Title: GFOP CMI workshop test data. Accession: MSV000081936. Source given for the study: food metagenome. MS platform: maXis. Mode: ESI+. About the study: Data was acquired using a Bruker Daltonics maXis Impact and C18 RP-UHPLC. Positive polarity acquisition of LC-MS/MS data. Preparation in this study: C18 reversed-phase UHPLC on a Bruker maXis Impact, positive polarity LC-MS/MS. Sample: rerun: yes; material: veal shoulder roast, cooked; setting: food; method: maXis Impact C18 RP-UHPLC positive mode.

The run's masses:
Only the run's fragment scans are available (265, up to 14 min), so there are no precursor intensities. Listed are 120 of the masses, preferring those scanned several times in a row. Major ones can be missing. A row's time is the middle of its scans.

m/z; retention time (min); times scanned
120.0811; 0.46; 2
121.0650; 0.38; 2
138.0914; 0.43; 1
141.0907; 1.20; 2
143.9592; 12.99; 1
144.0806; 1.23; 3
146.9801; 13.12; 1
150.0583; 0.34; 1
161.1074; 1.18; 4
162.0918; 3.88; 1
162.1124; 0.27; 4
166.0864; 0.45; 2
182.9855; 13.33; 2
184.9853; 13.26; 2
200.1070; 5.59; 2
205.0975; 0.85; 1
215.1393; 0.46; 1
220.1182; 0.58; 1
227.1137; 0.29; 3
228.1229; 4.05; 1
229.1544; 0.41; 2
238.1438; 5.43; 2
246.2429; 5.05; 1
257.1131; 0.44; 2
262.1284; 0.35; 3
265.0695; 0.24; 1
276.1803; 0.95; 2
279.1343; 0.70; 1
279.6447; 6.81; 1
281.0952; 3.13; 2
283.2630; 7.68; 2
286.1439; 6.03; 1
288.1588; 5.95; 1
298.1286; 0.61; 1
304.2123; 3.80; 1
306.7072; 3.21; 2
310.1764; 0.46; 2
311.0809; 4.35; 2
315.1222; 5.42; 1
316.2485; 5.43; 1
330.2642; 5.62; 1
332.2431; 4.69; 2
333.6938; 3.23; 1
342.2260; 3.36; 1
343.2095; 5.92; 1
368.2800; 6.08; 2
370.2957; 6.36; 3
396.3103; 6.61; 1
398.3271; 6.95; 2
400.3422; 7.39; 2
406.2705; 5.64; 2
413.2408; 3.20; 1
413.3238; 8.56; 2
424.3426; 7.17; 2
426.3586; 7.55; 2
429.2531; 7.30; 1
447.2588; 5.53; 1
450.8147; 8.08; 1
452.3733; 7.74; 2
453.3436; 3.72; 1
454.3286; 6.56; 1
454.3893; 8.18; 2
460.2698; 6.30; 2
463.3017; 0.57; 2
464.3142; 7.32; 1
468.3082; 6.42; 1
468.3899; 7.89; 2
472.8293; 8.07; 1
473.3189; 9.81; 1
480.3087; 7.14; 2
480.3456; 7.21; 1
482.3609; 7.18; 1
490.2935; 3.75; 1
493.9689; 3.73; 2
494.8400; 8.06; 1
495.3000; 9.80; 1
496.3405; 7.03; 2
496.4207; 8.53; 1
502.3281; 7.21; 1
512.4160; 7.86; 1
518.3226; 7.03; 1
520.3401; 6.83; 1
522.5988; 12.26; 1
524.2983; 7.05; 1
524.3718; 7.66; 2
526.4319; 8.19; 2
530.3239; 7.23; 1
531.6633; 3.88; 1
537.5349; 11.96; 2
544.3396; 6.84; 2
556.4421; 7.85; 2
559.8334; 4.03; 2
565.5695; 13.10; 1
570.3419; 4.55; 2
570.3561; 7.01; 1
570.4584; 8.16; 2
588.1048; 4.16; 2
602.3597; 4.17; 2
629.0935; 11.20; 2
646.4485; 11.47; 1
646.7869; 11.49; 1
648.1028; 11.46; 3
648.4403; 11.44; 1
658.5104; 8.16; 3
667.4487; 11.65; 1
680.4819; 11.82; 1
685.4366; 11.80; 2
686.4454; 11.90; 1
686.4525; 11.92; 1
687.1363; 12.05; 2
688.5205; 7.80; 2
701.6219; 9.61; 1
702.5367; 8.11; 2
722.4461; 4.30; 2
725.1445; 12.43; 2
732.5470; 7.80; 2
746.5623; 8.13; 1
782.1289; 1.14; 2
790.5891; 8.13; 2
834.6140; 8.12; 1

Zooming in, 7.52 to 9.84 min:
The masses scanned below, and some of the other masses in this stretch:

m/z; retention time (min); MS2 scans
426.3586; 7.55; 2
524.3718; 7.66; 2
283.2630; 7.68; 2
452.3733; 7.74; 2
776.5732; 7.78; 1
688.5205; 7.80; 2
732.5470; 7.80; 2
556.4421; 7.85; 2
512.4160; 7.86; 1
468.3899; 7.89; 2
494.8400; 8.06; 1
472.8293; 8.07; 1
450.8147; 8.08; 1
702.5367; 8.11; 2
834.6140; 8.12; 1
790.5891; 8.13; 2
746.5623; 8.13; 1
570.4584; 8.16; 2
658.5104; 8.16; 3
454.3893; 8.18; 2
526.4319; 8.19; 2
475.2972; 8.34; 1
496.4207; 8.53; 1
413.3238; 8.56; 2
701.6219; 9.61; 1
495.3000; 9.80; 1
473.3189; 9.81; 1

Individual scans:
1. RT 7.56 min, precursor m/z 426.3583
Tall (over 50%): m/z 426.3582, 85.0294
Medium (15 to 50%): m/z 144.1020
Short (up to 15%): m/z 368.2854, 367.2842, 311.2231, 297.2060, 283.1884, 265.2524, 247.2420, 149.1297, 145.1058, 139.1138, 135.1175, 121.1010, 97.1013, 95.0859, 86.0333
C25H47NO4, seen as [M+H]+: CAR 18:1. Belongs to acylcarnitine.
Fragment ions: 426.3582: precursor; 367.2842: C22H39O4+; 311.2231: C18H31O4+; 265.2524: C18H33O+; 247.2420: C18H31+; 144.1020: C7H14NO2+; 135.1175: C10H15+; 95.0859: C7H11+; 85.0294: C4H5O2+

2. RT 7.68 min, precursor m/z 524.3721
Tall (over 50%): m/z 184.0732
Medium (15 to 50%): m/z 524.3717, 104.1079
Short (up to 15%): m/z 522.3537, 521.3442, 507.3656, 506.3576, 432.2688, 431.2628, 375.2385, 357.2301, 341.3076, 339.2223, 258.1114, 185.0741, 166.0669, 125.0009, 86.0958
lysophosphatidylcholine; LPC 18:0; C26H54NO7P; [M+H]+.
Fragment ions: 524.3717: precursor; 341.3076: C21H41O3+; 184.0732: C5H15NO4P+; 125.0009: C2H6O4P+; 104.1079: C5H14NO+; 86.0958: C5H12N+

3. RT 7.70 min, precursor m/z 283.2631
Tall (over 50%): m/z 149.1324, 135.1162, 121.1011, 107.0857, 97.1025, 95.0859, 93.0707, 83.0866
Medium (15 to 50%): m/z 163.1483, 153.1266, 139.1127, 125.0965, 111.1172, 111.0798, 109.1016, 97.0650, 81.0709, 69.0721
The ion is C18H35O2+. Confidence 1.00. Likely class: Fatty Acyls.
Fragment ions: 149.1324: C11H17+; 139.1127: C9H15O+; 125.0965: C8H13O+; 121.1011: C9H13+; 111.1172: C8H15+; 111.0798: C7H11O+; 109.1016: C8H13+; 107.0857: C8H11+; 97.0650: C6H9O+; 95.0859: C7H11+; 93.0707: C7H9+; 83.0866: C6H11+; 81.0709: C6H9+

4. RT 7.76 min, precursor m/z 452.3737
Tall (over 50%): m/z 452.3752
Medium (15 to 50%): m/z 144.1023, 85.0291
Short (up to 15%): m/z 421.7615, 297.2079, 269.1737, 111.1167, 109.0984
The ion is C27H50NO4+. Confidence 1.00. Likely class: Fatty Acyls.
Fragment ions: 452.3752: precursor; 297.2079: C17H29O4+; 144.1023: C7H14NO2+; 111.1167: C8H15+; 85.0291: C4H5O2+

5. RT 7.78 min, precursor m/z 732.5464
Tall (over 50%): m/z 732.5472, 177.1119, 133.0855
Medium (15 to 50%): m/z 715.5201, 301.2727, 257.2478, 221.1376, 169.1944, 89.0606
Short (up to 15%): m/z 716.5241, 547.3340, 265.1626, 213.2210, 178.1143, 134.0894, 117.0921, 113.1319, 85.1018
[M+NH4]+ of C36H74O13; a weak lead is CCCCCCCCCCCCOCCOCCOCCOCCOCCOCCOCCOCCOCCOCCOCCOCCO or something close to it. Confidence 0.52. Likely class: Organooxygen compounds.
Chance of each structure for C36H74O13 [M+NH4]+: 42% CCCCCCCCCCCCOCCOCCOCCOCCOCCOCCOCCOCCOCCOCCOCCOCCO; 58% something else
Fragment ions: 732.5472: precursor; 715.5201: C36H75O13+; 547.3340: C24H51O13+; 257.2478: C16H33O2+; 213.2210: C14H29O+; 177.1119: C8H17O4+; 133.0855: C6H13O3+; 117.0921: C6H13O2+; 113.1319: C8H17+; 89.0606: C4H9O2+; 85.1018: C6H13+

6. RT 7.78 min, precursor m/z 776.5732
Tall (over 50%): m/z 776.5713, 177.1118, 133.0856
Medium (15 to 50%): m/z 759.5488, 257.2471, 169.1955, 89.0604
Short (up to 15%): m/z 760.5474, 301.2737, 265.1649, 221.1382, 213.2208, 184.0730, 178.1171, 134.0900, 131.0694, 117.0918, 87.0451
[M+NH4]+ of C38H78O14; a weak lead is CCCCCCCCCCCCOCCOCCOCCOCCOCCOCCOCCOCCOCCOCCOCCOCCOCCO or something close to it. Confidence 0.52. Likely class: Organooxygen compounds.
Chance of each structure for C38H78O14 [M+NH4]+: 37% CCCCCCCCCCCCOCCOCCOCCOCCOCCOCCOCCOCCOCCOCCOCCOCCOCCO; 63% something else
Fragment ions: 776.5713: precursor; 760.5474: C37H78NO14+; 759.5488: C38H79O14+; 301.2737: C18H37O3+; 265.1649: C12H25O6+; 257.2471: C16H33O2+; 221.1382: C10H21O5+; 213.2208: C14H29O+; 177.1118: C8H17O4+; 169.1955: C12H25+; 133.0856: C6H13O3+; 117.0918: C6H13O2+; 89.0604: C4H9O2+; 87.0451: C4H7O2+

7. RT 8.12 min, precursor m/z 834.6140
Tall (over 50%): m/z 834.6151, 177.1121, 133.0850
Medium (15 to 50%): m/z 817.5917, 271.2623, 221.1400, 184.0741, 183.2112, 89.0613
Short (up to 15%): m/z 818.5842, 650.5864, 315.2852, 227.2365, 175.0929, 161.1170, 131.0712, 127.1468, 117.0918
Mass differences fit NH3 to 817.5917. Fragments with one fitting formula: 131.0712 C6H11O3+, 117.0918 C6H13O2+.

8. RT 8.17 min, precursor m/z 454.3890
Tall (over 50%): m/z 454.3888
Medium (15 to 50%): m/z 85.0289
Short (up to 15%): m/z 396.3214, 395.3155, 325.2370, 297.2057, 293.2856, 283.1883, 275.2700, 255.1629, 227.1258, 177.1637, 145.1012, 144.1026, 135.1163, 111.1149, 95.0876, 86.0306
CAR 20:1, C27H51NO4, [M+H]+; acylcarnitine by its class-specific fragments.
Fragment ions: 454.3888: precursor; 395.3155: C24H43O4+; 325.2370: C19H33O4+; 297.2057: C17H29O4+; 293.2856: C20H37O+; 145.1012: C11H13+; 144.1026: C7H14NO2+; 135.1163: C10H15+; 85.0289: C4H5O2+

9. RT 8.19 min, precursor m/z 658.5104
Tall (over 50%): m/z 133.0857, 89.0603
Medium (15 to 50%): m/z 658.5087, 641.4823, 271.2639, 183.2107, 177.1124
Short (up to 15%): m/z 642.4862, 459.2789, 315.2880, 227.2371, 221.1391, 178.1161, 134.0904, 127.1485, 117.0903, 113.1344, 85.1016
C33H72NO11+; most likely C33H68O11 as [M+NH4]+. No structure assigned. Confidence 0.99. Likely class: Organooxygen compounds.
Chance of each structure for C33H68O11 [M+NH4]+: 26% C13-Alcohol-10-ethoxylate, CCCCCCCCCCCCCOCCOCCOCCOCCOCCOCCOCCOCCOCCOCCO; 9% CC(C)CCCCCCCCCCOCCOCCOCCOCCOCCOCCOCCOCCOCCOCCO; 65% something else
Fragment ions: 658.5087: precursor; 641.4823: C33H69O11+; 459.2789: C20H43O11+; 271.2639: C17H35O2+; 227.2371: C15H31O+; 221.1391: C10H21O5+; 183.2107: C13H27+; 177.1124: C8H17O4+; 133.0857: C6H13O3+; 127.1485: C9H19+; 89.0603: C4H9O2+; 85.1016: C6H13+

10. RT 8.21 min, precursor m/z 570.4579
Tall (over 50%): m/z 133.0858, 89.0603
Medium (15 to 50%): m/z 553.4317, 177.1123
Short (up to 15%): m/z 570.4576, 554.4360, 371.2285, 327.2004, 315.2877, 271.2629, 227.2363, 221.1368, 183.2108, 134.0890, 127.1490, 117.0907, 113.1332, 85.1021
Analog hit: Polidocanol | CCCCCCCCCCCCOCCOCCOCCOCCOCCOCCOCCOCCOCCO | [M+NH4]+ | delta -30.0106 | -CH2O. Ion C29H64NO9+, neutral C29H60O9. The scaffold is a hypothesis.
Fragment ions: 570.4576: precursor; 553.4317: C29H61O9+; 371.2285: C16H35O9+; 271.2629: C17H35O2+; 183.2108: C13H27+; 177.1123: C8H17O4+; 133.0858: C6H13O3+; 127.1490: C9H19+; 117.0907: C6H13O2+; 113.1332: C8H17+; 89.0603: C4H9O2+; 85.1021: C6H13+

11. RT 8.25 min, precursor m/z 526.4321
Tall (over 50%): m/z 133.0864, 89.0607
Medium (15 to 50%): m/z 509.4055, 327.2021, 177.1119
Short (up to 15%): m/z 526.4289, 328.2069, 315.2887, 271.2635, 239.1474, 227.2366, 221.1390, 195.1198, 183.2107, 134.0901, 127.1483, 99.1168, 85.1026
C27H60NO8+; most likely C27H56O8 as [M+NH4]+. No structure assigned. Confidence 0.94. Likely class: Organooxygen compounds.
Chance of each structure for C27H56O8 [M+NH4]+: 19% CCCCCCCCCCCCCOCCOCCOCCOCCOCCOCCOCCO; 10% CCCCCCCCCCCC(C)OCCOCCOCCOCCOCCOCCOCCO (in silico); 71% something else
Fragment ions: 526.4289: precursor; 509.4055: C27H57O8+; 327.2021: C14H31O8+; 271.2635: C17H35O2+; 227.2366: C15H31O+; 183.2107: C13H27+; 127.1483: C9H19+; 99.1168: C7H15+

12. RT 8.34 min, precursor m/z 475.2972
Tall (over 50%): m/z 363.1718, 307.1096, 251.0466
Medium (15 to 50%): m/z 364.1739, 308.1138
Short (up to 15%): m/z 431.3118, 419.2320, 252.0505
C28H44O4P+; most likely C28H43O4P as [M+H]+. No structure assigned. Confidence 0.90. Likely class: Organic phosphoric acids and derivatives.
Fragment ions: 363.1718: C20H28O4P+; 307.1096: C16H20O4P+; 251.0466: C12H12O4P+

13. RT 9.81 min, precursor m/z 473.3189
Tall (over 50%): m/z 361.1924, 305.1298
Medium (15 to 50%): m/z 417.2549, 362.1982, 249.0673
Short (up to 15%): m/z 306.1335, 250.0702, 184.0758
C29H46O3P+; most likely C29H45O3P as [M+H]+. No structure assigned. Confidence 0.94. Likely class: Benzene and substituted derivatives.
Chance of each structure for C29H45O3P [M+H]+: 25% CC(C)(C)c1ccc(OP(C)(=O)Oc2ccc(C(C)(C)C)cc2C(C)(C)C)c(C(C)(C)C)c1; 14% bis(2,4-ditert-butylphenyl) methyl phosphite, COP(Oc1ccc(C(C)(C)C)cc1C(C)(C)C)Oc1ccc(C(C)(C)C)cc1C(C)(C)C; 11% Cc1cc(C(C)(C)C)c(OP(O)Oc2ccc(C(C)(C)C)cc2C(C)(C)C)c(C(C)(C)C)c1; 50% something else
Fragment ions: 417.2549: C25H38O3P+; 361.1924: C21H30O3P+; 305.1298: C17H22O3P+; 249.0673: C13H14O3P+

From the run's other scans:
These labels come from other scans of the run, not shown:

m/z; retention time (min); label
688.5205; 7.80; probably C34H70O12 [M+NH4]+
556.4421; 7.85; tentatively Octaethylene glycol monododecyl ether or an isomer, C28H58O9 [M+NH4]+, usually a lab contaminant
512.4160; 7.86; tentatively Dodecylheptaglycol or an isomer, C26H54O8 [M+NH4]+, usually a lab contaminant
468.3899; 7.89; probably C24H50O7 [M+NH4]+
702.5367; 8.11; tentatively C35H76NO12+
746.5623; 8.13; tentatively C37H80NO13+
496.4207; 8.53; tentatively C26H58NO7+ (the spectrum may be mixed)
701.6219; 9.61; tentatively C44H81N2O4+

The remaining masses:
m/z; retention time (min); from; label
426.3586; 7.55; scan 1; putatively CAR 18:1, C25H47NO4 [M+H]+
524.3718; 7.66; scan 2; LPC 18:0, C26H54NO7P [M+H]+
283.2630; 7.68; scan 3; C18H35O2+
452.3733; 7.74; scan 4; C27H50NO4+
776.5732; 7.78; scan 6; tentatively CCCCCCCCCCCCOCCOCCOCCOCCOCCOCCOCCOCCOCCOCCOCCOCCOCCO or an isomer, C38H78O14 [M+NH4]+, usually a lab contaminant
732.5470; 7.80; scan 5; tentatively CCCCCCCCCCCCOCCOCCOCCOCCOCCOCCOCCOCCOCCOCCOCCOCCO or an isomer, C36H74O13 [M+NH4]+, usually a lab contaminant
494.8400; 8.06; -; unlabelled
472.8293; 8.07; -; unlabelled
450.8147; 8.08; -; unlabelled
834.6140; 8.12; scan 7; unlabelled
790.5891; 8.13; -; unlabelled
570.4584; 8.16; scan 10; probably C29H60O9 [M+NH4]+
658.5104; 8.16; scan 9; probably C33H68O11 [M+NH4]+
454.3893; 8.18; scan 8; CAR 20:1, C27H51NO4 [M+H]+
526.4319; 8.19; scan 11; probably C27H56O8 [M+NH4]+
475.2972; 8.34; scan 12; probably C28H43O4P [M+H]+
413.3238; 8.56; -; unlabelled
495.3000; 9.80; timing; probably [M+Na]+ of the molecule that gives 473.3189 (C29H45O3P)
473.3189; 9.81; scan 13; probably C29H45O3P [M+H]+

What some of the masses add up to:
- At 9.81 min, 2 masses probably come from one molecule, C29H45O3P: 473.3189 [M+H]+ and 495.3000 [M+Na]+.